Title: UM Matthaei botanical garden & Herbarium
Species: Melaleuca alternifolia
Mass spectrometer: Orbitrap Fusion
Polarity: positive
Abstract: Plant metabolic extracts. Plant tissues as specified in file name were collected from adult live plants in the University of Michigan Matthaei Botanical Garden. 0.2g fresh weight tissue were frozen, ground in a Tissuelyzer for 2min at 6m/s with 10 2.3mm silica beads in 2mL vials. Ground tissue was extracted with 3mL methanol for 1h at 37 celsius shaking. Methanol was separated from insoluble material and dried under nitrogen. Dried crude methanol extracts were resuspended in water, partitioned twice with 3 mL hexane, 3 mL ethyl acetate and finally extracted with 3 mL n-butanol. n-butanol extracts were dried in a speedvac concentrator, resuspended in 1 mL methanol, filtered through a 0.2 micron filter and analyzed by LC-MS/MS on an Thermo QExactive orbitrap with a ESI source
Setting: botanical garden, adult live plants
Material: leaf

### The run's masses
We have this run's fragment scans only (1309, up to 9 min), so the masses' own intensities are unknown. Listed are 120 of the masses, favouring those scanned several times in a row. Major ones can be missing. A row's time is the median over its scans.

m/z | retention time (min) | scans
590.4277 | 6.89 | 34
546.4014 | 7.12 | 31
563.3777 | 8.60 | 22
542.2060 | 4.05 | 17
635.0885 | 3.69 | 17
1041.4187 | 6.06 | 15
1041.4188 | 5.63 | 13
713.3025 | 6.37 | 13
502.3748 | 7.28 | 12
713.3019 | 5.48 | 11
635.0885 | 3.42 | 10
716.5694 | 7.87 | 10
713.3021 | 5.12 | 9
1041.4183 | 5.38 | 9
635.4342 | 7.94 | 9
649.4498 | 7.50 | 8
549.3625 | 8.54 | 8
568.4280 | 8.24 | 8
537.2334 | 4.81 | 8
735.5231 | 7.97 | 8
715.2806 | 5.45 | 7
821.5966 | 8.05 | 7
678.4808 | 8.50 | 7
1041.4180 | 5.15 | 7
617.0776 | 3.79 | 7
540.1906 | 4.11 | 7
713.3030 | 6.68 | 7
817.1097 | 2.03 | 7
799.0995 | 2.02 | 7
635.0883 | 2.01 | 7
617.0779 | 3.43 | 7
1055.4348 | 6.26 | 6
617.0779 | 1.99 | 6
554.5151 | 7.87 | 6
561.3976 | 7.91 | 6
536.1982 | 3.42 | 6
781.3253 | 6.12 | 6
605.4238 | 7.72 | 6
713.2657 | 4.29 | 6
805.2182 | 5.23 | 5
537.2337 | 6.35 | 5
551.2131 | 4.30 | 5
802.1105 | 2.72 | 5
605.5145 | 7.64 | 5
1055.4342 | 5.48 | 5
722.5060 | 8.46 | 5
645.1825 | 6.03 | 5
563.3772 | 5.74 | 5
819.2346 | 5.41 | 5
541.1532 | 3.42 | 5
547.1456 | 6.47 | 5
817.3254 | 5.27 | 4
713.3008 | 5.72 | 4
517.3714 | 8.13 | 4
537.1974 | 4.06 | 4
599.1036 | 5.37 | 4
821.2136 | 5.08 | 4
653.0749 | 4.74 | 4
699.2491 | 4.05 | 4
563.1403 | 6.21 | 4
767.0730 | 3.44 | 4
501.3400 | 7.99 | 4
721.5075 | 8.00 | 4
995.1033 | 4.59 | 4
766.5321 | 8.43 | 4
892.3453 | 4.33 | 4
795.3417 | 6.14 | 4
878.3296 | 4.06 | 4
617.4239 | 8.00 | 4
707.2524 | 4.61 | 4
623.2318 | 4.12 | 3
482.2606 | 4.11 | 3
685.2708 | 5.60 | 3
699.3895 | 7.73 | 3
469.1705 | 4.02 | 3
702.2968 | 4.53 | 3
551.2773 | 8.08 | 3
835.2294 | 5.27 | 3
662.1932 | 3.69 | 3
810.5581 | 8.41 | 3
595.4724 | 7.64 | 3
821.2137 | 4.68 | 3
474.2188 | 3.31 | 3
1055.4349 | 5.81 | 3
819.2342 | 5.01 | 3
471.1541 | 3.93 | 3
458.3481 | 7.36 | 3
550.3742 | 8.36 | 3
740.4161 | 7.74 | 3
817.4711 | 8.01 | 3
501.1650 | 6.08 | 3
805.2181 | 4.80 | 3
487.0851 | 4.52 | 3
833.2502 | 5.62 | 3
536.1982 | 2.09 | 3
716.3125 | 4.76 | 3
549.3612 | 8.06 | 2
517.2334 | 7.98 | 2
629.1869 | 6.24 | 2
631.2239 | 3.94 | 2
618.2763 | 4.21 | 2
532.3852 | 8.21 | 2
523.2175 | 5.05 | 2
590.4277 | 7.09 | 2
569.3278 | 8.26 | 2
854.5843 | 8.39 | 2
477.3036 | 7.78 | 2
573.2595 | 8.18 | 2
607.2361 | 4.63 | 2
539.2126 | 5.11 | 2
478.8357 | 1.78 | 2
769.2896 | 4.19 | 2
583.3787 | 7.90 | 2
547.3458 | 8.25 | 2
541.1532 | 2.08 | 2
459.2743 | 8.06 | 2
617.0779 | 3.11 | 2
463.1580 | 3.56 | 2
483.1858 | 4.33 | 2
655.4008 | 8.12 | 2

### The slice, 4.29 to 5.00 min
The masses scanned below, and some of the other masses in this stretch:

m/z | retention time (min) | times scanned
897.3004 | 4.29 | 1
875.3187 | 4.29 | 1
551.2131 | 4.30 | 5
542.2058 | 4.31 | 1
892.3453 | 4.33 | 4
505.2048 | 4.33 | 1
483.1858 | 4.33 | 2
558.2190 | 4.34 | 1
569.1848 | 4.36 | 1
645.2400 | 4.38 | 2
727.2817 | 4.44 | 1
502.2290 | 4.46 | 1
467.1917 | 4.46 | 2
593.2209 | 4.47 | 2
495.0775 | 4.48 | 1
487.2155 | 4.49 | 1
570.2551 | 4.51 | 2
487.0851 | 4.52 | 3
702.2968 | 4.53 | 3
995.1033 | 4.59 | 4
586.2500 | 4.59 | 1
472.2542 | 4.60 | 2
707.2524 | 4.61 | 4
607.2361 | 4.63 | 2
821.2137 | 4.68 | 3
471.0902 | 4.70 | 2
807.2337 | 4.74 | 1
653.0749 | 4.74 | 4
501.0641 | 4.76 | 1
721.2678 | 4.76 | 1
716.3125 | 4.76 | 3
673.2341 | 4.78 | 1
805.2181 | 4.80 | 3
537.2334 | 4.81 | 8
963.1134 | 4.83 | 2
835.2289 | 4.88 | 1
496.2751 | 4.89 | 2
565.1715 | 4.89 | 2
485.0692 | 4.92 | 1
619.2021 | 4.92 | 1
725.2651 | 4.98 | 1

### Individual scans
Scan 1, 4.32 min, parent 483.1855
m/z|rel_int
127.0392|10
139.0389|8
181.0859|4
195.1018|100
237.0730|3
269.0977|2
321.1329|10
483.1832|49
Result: C23H31O11+; most likely C23H30O11 as [M+H]+. No structure assigned. Confidence 0.90.
Annotated peaks: 483.1832 = C23H31O11+ (precursor); 321.1329 = C17H21O6+; 195.1018 = C11H15O3+; 181.0859 = C10H13O3+; 139.0389 = C7H7O3+; 127.0392 = C6H7O3+

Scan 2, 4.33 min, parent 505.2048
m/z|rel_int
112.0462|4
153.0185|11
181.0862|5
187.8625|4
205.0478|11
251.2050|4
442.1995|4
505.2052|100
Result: Ion formula probably C24H34NaO10+. This scan alone may not settle the call. Confidence 0.70.
Annotated peaks: 505.2052 = C24H34NaO10+ (precursor); 205.0478 = C9H10NaO4+; 181.0862 = C10H13O3+; 153.0185 = C7H5O4+

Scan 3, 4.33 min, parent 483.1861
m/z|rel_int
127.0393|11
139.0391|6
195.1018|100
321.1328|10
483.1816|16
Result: The ion is C23H31O11+. Confidence 0.96.
Annotated peaks: 483.1816 = C23H31O11+ (precursor); 321.1328 = C17H21O6+; 195.1018 = C11H15O3+; 139.0391 = C7H7O3+; 127.0393 = C6H7O3+

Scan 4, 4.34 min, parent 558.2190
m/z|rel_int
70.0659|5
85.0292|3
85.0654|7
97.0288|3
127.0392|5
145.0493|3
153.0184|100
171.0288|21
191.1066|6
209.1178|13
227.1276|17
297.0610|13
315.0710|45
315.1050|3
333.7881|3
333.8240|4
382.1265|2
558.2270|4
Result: C25H36NO13+; most likely C25H32O13 as [M+NH4]+. No structure assigned. Confidence 0.99.
Annotated peaks: 315.0710 = C13H15O9+; 297.0610 = C13H13O8+; 227.1276 = C12H19O4+; 209.1178 = C12H17O3+; 191.1066 = C12H15O2+; 171.0288 = C7H7O5+; 153.0184 = C7H5O4+; 127.0392 = C6H7O3+; 85.0654 = C5H9O+
Candidates for C25H32O13 [M+NH4]+, with the chance of each: O=C(O)CC1CCC(=O)C1CC=CCCOC1OC(COC(=O)c2cc(O)c(O)c(O)c2)C(O)C(O)C1O: 0.16; CC(C=CCC1C(=O)CCC1CC(=O)O)OC1OC(COC(=O)c2cc(O)c(O)c(O)c2)C(O)C(O)C1O: 0.04; not listed: 0.80

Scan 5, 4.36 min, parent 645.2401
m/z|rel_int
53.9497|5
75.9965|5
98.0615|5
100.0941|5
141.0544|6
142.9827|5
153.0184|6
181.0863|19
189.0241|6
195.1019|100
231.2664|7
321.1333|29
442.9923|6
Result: Candidate ion formulas, none certain: C29H41O16+, score 0.82. If right, neutral C29H40O16, [M+H]+. Assuming C29H41O16+: fragment formulas: 321.1333 C17H21O6+, 195.1019 C11H15O3+, 181.0863 C10H13O3+, 153.0184 C7H5O4+, 141.0544 C7H9O3+. Mass differences fit C12H20O10 to 321.1333.

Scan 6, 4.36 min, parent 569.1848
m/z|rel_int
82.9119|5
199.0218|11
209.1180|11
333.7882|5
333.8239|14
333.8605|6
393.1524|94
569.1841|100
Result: Ion formula probably C24H34NaO14+. Confidence 0.64.
Annotated peaks: 569.1841 = C24H34NaO14+ (precursor); 393.1524 = C18H26NaO8+; 209.1180 = C12H17O3+; 199.0218 = C6H8NaO6+

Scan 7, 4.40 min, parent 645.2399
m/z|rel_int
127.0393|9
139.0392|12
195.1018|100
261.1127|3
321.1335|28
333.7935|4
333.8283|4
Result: Candidate ion formulas, none certain: C29H41O16+, score 0.85. If right, neutral C29H40O16, [M+H]+. Assuming C29H41O16+: assigned product ions: 321.1335 C17H21O6+, 195.1018 C11H15O3+, 139.0392 C7H7O3+, 127.0393 C6H7O3+. Mass differences fit C12H20O10 to 321.1335.

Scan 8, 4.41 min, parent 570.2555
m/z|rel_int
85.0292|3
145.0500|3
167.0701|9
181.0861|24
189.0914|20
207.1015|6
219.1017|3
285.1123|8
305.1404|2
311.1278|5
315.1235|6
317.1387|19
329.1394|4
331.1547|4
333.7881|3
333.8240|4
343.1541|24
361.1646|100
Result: Tentatively COc1cc(C2Oc3c(OC)cc(CCCO)cc3C2COC2OC(CO)C(O)C(O)C2O)cc(OC)c1O or a related isomer (C27H36O12, [M+NH4]+). Confidence 0.52.
Annotated peaks: 361.1646 = C20H25O6+; 343.1541 = C20H23O5+; 317.1387 = C18H21O5+; 315.1235 = C18H19O5+; 311.1278 = C19H19O4+; 285.1123 = C17H17O4+; 207.1015 = C12H15O3+; 189.0914 = C12H13O2+; 181.0861 = C10H13O3+; 167.0701 = C9H11O3+

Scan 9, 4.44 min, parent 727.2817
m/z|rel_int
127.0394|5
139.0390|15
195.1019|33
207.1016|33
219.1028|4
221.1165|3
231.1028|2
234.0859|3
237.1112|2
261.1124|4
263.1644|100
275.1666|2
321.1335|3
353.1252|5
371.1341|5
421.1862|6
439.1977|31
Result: Candidate ion formulas, none certain: C34H47O17+, score 0.87. If right, neutral C34H46O17, [M+H]+. Assuming C34H47O17+: peaks explained: 439.1977 C22H31O9+, 421.1862 C22H29O8+, 371.1341 C17H23O9+, 353.1252 C17H21O8+, 263.1644 C16H23O3+, 219.1028 C13H15O3+, 207.1016 C12H15O3+, 195.1019 C11H15O3+, 139.0390 C7H7O3+, 127.0394 C6H7O3+.

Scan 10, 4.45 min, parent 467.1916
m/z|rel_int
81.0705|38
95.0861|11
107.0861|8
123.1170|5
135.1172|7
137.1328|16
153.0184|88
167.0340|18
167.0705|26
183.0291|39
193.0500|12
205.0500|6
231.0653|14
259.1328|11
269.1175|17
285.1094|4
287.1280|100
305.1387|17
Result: Ion formula probably C23H31O10+. Confidence 0.88.
Annotated peaks: 305.1387 = C17H21O5+; 287.1280 = C17H19O4+; 269.1175 = C17H17O3+; 259.1328 = C16H19O3+; 231.0653 = C13H11O4+; 205.0500 = C11H9O4+; 193.0500 = C10H9O4+; 183.0291 = C8H7O5+; 167.0705 = C9H11O3+; 167.0340 = C8H7O4+; 153.0184 = C7H5O4+; 137.1328 = C10H17+; 135.1172 = C10H15+; 123.1170 = C9H15+; 107.0861 = C8H11+; 95.0861 = C7H11+; 81.0705 = C6H9+

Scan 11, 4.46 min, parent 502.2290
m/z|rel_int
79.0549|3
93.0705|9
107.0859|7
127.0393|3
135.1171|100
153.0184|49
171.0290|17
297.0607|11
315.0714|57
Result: C23H36NO11+; most likely C23H32O11 as [M+NH4]+. No structure assigned. Confidence 0.96.
Annotated peaks: 315.0714 = C13H15O9+; 297.0607 = C13H13O8+; 171.0290 = C7H7O5+; 153.0184 = C7H5O4+; 135.1171 = C10H15+; 107.0859 = C8H11+; 93.0705 = C7H9+
Candidates for C23H32O11 [M+NH4]+, with the chance of each: CC1(C)OC2(C)CCC1CC2OC1OC(COC(=O)c2cc(O)c(O)c(O)c2)C(O)C(O)C1O: 0.23; CC(C)(O)C1CC=C(COC2OC(COC(=O)c3cc(O)c(O)c(O)c3)C(O)C(O)C2O)CC1: 0.05; not listed: 0.72

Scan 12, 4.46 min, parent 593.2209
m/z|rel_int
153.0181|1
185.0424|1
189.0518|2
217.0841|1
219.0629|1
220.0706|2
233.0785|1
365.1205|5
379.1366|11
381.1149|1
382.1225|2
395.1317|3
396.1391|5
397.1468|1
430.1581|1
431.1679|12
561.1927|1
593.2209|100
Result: C27H38NaO13+; most likely C27H38O13 as [M+Na]+. No structure assigned. Confidence 0.98.
Annotated peaks: 593.2209 = C27H38NaO13+ (precursor); 561.1927 = C26H34NaO12+; 431.1679 = C21H28NaO8+; 430.1581 = C21H27NaO8+•; 397.1468 = C17H26NaO9+; 396.1391 = C17H25NaO9+•; 395.1317 = C17H24NaO9+; 382.1225 = C16H23NaO9+•; 381.1149 = C16H22NaO9+; 379.1366 = C17H24NaO8+; 365.1205 = C16H22NaO8+; 233.0785 = C11H14NaO4+; 220.0706 = C10H13NaO4+•; 219.0629 = C10H12NaO4+; 217.0841 = C11H14NaO3+; 189.0518 = C9H10NaO3+; 185.0424 = C6H10NaO5+; 153.0181 = C7H5O4+

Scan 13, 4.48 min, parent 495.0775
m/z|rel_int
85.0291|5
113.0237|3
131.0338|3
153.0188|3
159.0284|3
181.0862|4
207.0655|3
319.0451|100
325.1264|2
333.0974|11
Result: The ion is C21H19O14+. Confidence 1.00.
Annotated peaks: 333.0974 = C17H17O7+; 319.0451 = C15H11O8+; 181.0862 = C10H13O3+; 85.0291 = C4H5O2+

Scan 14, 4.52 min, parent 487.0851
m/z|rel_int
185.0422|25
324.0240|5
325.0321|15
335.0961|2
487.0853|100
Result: Tentatively Hyperoside, O=c1c(OC2OC(CO)C(O)C(O)C2O)c(-c2ccc(O)c(O)c2)oc2cc(O)cc(O)c12 or a related isomer (C21H20O12, [M+Na]+). Confidence 0.65.
Annotated peaks: 487.0853 = C21H20NaO12+ (precursor); 325.0321 = C15H10NaO7+; 324.0240 = C15H9NaO7+•; 185.0422 = C6H10NaO5+

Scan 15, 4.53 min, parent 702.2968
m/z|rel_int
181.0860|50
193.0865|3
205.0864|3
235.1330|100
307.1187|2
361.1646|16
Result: C32H48NO16+; most likely C32H44O16 as [M+NH4]+. No structure assigned. Confidence 0.94.
Annotated peaks: 361.1646 = C20H25O6+; 235.1330 = C14H19O3+; 181.0860 = C10H13O3+

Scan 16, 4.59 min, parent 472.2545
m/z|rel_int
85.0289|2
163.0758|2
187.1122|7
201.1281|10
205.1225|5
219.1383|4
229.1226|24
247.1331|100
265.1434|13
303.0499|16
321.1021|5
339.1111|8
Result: C23H38NO9+; most likely C23H34O9 as [M+NH4]+. No structure assigned. Confidence 0.95. Class: Prenol lipids.
Annotated peaks: 265.1434 = C15H21O4+; 247.1331 = C15H19O3+; 229.1226 = C15H17O2+; 219.1383 = C14H19O2+; 205.1225 = C13H17O2+; 201.1281 = C14H17O+; 187.1122 = C13H15O+

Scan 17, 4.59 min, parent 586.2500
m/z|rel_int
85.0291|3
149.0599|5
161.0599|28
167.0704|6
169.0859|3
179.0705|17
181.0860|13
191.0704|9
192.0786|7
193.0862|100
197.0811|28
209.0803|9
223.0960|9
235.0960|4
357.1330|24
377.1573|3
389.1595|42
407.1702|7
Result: C27H40NO13+; most likely C27H36O13 as [M+NH4]+. No structure assigned. Confidence 0.99.
Annotated peaks: 407.1702 = C21H27O8+; 389.1595 = C21H25O7+; 235.0960 = C13H15O4+; 223.0960 = C12H15O4+; 209.0803 = C11H13O4+; 197.0811 = C10H13O4+; 193.0862 = C11H13O3+; 191.0704 = C11H11O3+; 181.0860 = C10H13O3+; 179.0705 = C10H11O3+; 167.0704 = C9H11O3+; 161.0599 = C10H9O2+; 149.0599 = C9H9O2+

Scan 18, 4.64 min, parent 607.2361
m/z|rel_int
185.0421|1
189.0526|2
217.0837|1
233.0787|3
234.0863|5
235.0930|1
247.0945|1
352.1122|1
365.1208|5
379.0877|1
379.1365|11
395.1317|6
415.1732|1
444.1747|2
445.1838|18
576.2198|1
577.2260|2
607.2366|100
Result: Tentatively COc1cc(CCCO)cc(OC)c1OC(CO)Cc1cc(OC)c(OC2OC(CO)C(O)C(O)C2O)c(OC)c1 or a related isomer (C28H40O13, [M+Na]+). Confidence 0.52.
Annotated peaks: 607.2366 = C28H40NaO13+ (precursor); 577.2260 = C27H38NaO12+; 445.1838 = C22H30NaO8+; 444.1747 = C22H29NaO8+•; 415.1732 = C21H28NaO7+; 395.1317 = C17H24NaO9+; 379.1365 = C17H24NaO8+; 365.1208 = C16H22NaO8+; 247.0945 = C12H16NaO4+; 234.0863 = C11H15NaO4+•; 233.0787 = C11H14NaO4+; 189.0526 = C9H10NaO3+; 185.0421 = C6H10NaO5+

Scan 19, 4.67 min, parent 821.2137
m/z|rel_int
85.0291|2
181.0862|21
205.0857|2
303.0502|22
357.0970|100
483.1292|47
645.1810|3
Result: Ion formula probably C37H41O21+. Confidence 0.68.
Annotated peaks: 483.1292 = C25H23O10+; 357.0970 = C19H17O7+; 303.0502 = C15H11O7+; 181.0862 = C10H13O3+

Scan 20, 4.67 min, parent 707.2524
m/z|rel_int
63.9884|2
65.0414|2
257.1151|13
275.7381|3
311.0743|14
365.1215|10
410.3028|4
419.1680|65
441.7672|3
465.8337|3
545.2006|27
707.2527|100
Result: Elutes with scan 15, and together they fit one molecule, C32H44O16, as [M+NH4]+ there and [M+Na]+ here. The ion is then C32H44NaO16+.
Annotated peaks: 707.2527 = C32H44NaO16+ (precursor); 545.2006 = C26H34NaO11+; 419.1680 = C20H28NaO8+; 365.1215 = C16H22NaO8+; 311.0743 = C12H16NaO8+; 257.1151 = C14H18NaO3+

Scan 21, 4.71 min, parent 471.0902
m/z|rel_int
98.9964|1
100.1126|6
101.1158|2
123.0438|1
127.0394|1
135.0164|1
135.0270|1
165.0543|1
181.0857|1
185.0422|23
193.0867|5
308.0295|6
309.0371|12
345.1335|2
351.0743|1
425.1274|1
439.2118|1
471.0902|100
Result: Tentatively Kaempferol-3-O-glucoside, O=c1c(OC2OC(CO)C(O)C(O)C2O)c(-c2ccc(O)cc2)oc2cc(O)cc(O)c12 or a related isomer (C21H20O11, [M+Na]+). Confidence 0.63.
Annotated peaks: 471.0902 = C21H20NaO11+ (precursor); 309.0371 = C15H10NaO6+; 308.0295 = C15H9NaO6+•; 193.0867 = C11H13O3+; 185.0422 = C6H10NaO5+; 181.0857 = C10H13O3+; 165.0543 = C9H9O3+; 123.0438 = C7H7O2+

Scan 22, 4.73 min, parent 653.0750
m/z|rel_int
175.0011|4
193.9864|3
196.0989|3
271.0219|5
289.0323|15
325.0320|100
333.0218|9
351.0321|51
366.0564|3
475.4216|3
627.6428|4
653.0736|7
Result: Tentatively O=C(OC1C(Oc2c(-c3ccc(O)c(O)c3)oc3cc(O)cc(O)c3c2=O)OC(C(=O)O)C(O)C1O)c1cc(O)c(O)c(O)c1 or a related isomer (C28H22O17, [M+Na]+). Confidence 0.52.
Annotated peaks: 653.0736 = C28H22NaO17+ (precursor); 351.0321 = C13H12NaO10+; 333.0218 = C13H10NaO9+; 325.0320 = C15H10NaO7+; 289.0323 = C12H10NaO7+; 271.0219 = C12H8NaO6+; 175.0011 = C7H4NaO4+
Candidates for C28H22O17 [M+Na]+, with the chance of each: O=C(OC1C(Oc2c(-c3ccc(O)c(O)c3)oc3cc(O)cc(O)c3c2=O)OC(C(=O)O)C(O)C1O)c1cc(O)c(O)c(O)c1: 0.13; not listed: 0.87

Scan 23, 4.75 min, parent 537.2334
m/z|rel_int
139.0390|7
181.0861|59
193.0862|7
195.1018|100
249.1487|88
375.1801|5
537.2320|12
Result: Ion formula probably C27H37O11+. Confidence 0.85.
Annotated peaks: 537.2320 = C27H37O11+ (precursor); 375.1801 = C21H27O6+; 249.1487 = C15H21O3+; 195.1018 = C11H15O3+; 193.0862 = C11H13O3+; 181.0861 = C10H13O3+; 139.0390 = C7H7O3+

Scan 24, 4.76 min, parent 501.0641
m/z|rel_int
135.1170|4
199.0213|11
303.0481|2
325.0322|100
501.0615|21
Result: Likely Quercetin-3-O-glucuronide, O=C(O)C1OC(Oc2c(-c3ccc(O)c(O)c3)oc3cc(O)cc(O)c3c2=O)C(O)C(O)C1O or a close isomer (C21H18O13, [M+Na]+). Confidence 0.83. Class: Flavonoids.
Annotated peaks: 501.0615 = C21H18NaO13+ (precursor); 325.0322 = C15H10NaO7+; 199.0213 = C6H8NaO6+

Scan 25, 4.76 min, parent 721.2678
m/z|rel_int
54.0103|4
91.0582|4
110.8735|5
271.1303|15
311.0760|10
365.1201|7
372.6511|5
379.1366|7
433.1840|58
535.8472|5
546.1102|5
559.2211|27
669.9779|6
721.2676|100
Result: Ion formula probably C33H46NaO16+. Confidence 0.81.
Annotated peaks: 721.2676 = C33H46NaO16+ (precursor); 379.1366 = C17H24NaO8+; 365.1201 = C16H22NaO8+; 311.0760 = C14H15O8+; 271.1303 = C15H20NaO3+

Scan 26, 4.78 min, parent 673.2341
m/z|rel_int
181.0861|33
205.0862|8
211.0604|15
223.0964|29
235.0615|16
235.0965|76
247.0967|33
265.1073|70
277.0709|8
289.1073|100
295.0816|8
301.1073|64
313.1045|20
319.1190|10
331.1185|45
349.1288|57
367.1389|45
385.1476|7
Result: Ion formula probably C30H41O17+. Confidence 0.60.
Annotated peaks: 367.1389 = C18H23O8+; 349.1288 = C18H21O7+; 331.1185 = C18H19O6+; 319.1190 = C17H19O6+; 301.1073 = C17H17O5+; 295.0816 = C14H15O7+; 289.1073 = C16H17O5+; 277.0709 = C14H13O6+; 265.1073 = C14H17O5+; 247.0967 = C14H15O4+; 235.0965 = C13H15O4+; 235.0615 = C12H11O5+; 223.0964 = C12H15O4+; 211.0604 = C10H11O5+; 205.0862 = C12H13O3+; 181.0861 = C10H13O3+

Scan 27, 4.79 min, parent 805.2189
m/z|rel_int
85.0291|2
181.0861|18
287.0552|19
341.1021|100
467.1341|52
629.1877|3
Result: C37H41O20+; most likely C37H40O20 as [M+H]+. No structure assigned. Confidence 0.78.
Annotated peaks: 467.1341 = C25H23O9+; 341.1021 = C19H17O6+; 287.0552 = C15H11O6+; 181.0861 = C10H13O3+

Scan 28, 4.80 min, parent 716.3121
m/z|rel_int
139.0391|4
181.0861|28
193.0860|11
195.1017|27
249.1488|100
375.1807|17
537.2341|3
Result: Ion formula probably C33H50NO16+. This ion alone may not settle the call. Confidence 0.79.
Annotated peaks: 375.1807 = C21H27O6+; 249.1488 = C15H21O3+; 195.1017 = C11H15O3+; 193.0860 = C11H13O3+; 181.0861 = C10H13O3+; 139.0391 = C7H7O3+

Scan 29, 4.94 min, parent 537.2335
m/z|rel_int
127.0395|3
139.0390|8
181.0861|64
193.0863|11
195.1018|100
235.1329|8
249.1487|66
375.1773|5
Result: Ion formula probably C27H37O11+. Confidence 0.85.
Annotated peaks: 249.1487 = C15H21O3+; 235.1329 = C14H19O3+; 195.1018 = C11H15O3+; 193.0863 = C11H13O3+; 181.0861 = C10H13O3+; 139.0390 = C7H7O3+

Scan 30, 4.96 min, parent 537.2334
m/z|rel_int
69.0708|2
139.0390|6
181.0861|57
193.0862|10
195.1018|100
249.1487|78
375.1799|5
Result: Ion formula probably C27H37O11+. Confidence 0.85.
Annotated peaks: 375.1799 = C21H27O6+; 249.1487 = C15H21O3+; 195.1018 = C11H15O3+; 193.0862 = C11H13O3+; 181.0861 = C10H13O3+; 139.0390 = C7H7O3+

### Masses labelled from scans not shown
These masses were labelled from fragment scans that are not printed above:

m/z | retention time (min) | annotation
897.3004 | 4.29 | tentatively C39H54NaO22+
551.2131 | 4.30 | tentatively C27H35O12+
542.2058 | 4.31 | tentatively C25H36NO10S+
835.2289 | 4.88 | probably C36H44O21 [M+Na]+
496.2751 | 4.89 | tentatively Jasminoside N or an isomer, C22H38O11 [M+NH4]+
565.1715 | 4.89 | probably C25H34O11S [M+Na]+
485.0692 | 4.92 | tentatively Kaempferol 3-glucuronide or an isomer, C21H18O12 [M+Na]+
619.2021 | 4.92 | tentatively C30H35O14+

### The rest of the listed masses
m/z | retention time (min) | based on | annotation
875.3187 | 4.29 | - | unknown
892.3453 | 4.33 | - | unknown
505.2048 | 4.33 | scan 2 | tentatively C24H34NaO10+
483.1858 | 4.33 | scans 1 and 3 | probably C23H30O11 [M+H]+
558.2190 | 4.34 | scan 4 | probably C25H32O13 [M+NH4]+
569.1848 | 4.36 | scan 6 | tentatively C24H34NaO14+
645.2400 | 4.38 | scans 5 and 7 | unknown
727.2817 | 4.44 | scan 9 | unknown
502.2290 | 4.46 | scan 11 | probably C23H32O11 [M+NH4]+
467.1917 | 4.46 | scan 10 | tentatively C23H31O10+
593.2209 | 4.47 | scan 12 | probably C27H38O13 [M+Na]+
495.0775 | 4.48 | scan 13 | C21H19O14+
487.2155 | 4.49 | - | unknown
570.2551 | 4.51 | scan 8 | tentatively COc1cc(C2Oc3c(OC)cc(CCCO)cc3C2COC2OC(CO)C(O)C(O)C2O)cc(OC)c1O or an isomer, C27H36O12 [M+NH4]+
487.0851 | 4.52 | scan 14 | tentatively Hyperoside or an isomer, C21H20O12 [M+Na]+
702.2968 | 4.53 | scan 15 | probably C32H44O16 [M+NH4]+
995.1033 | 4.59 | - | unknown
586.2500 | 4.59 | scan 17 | probably C27H36O13 [M+NH4]+
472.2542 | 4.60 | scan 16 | probably C23H34O9 [M+NH4]+
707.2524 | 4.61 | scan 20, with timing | probably [M+Na]+ of the molecule that gives 702.2968 (C32H44O16)
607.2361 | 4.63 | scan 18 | tentatively COc1cc(CCCO)cc(OC)c1OC(CO)Cc1cc(OC)c(OC2OC(CO)C(O)C(O)C2O)c(OC)c1 or an isomer, C28H40O13 [M+Na]+
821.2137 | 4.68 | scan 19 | tentatively C37H41O21+
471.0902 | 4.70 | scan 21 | tentatively Kaempferol-3-O-glucoside or an isomer, C21H20O11 [M+Na]+
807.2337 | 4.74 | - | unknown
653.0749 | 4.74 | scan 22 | tentatively O=C(OC1C(Oc2c(-c3ccc(O)c(O)c3)oc3cc(O)cc(O)c3c2=O)OC(C(=O)O)C(O)C1O)c1cc(O)c(O)c(O)c1 or an isomer, C28H22O17 [M+Na]+
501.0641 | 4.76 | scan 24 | likely Quercetin-3-O-glucuronide or an isomer, C21H18O13 [M+Na]+
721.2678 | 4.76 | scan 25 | tentatively C33H46NaO16+
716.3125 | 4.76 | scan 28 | tentatively C33H50NO16+
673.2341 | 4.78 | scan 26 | tentatively C30H41O17+
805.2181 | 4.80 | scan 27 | probably C37H40O20 [M+H]+
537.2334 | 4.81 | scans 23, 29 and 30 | tentatively C27H37O11+
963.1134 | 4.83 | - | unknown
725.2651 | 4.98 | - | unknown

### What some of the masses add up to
- At 4.53 min, 2 masses probably come from one molecule, C32H44O16: 702.2968 [M+NH4]+ and 707.2524 [M+Na]+.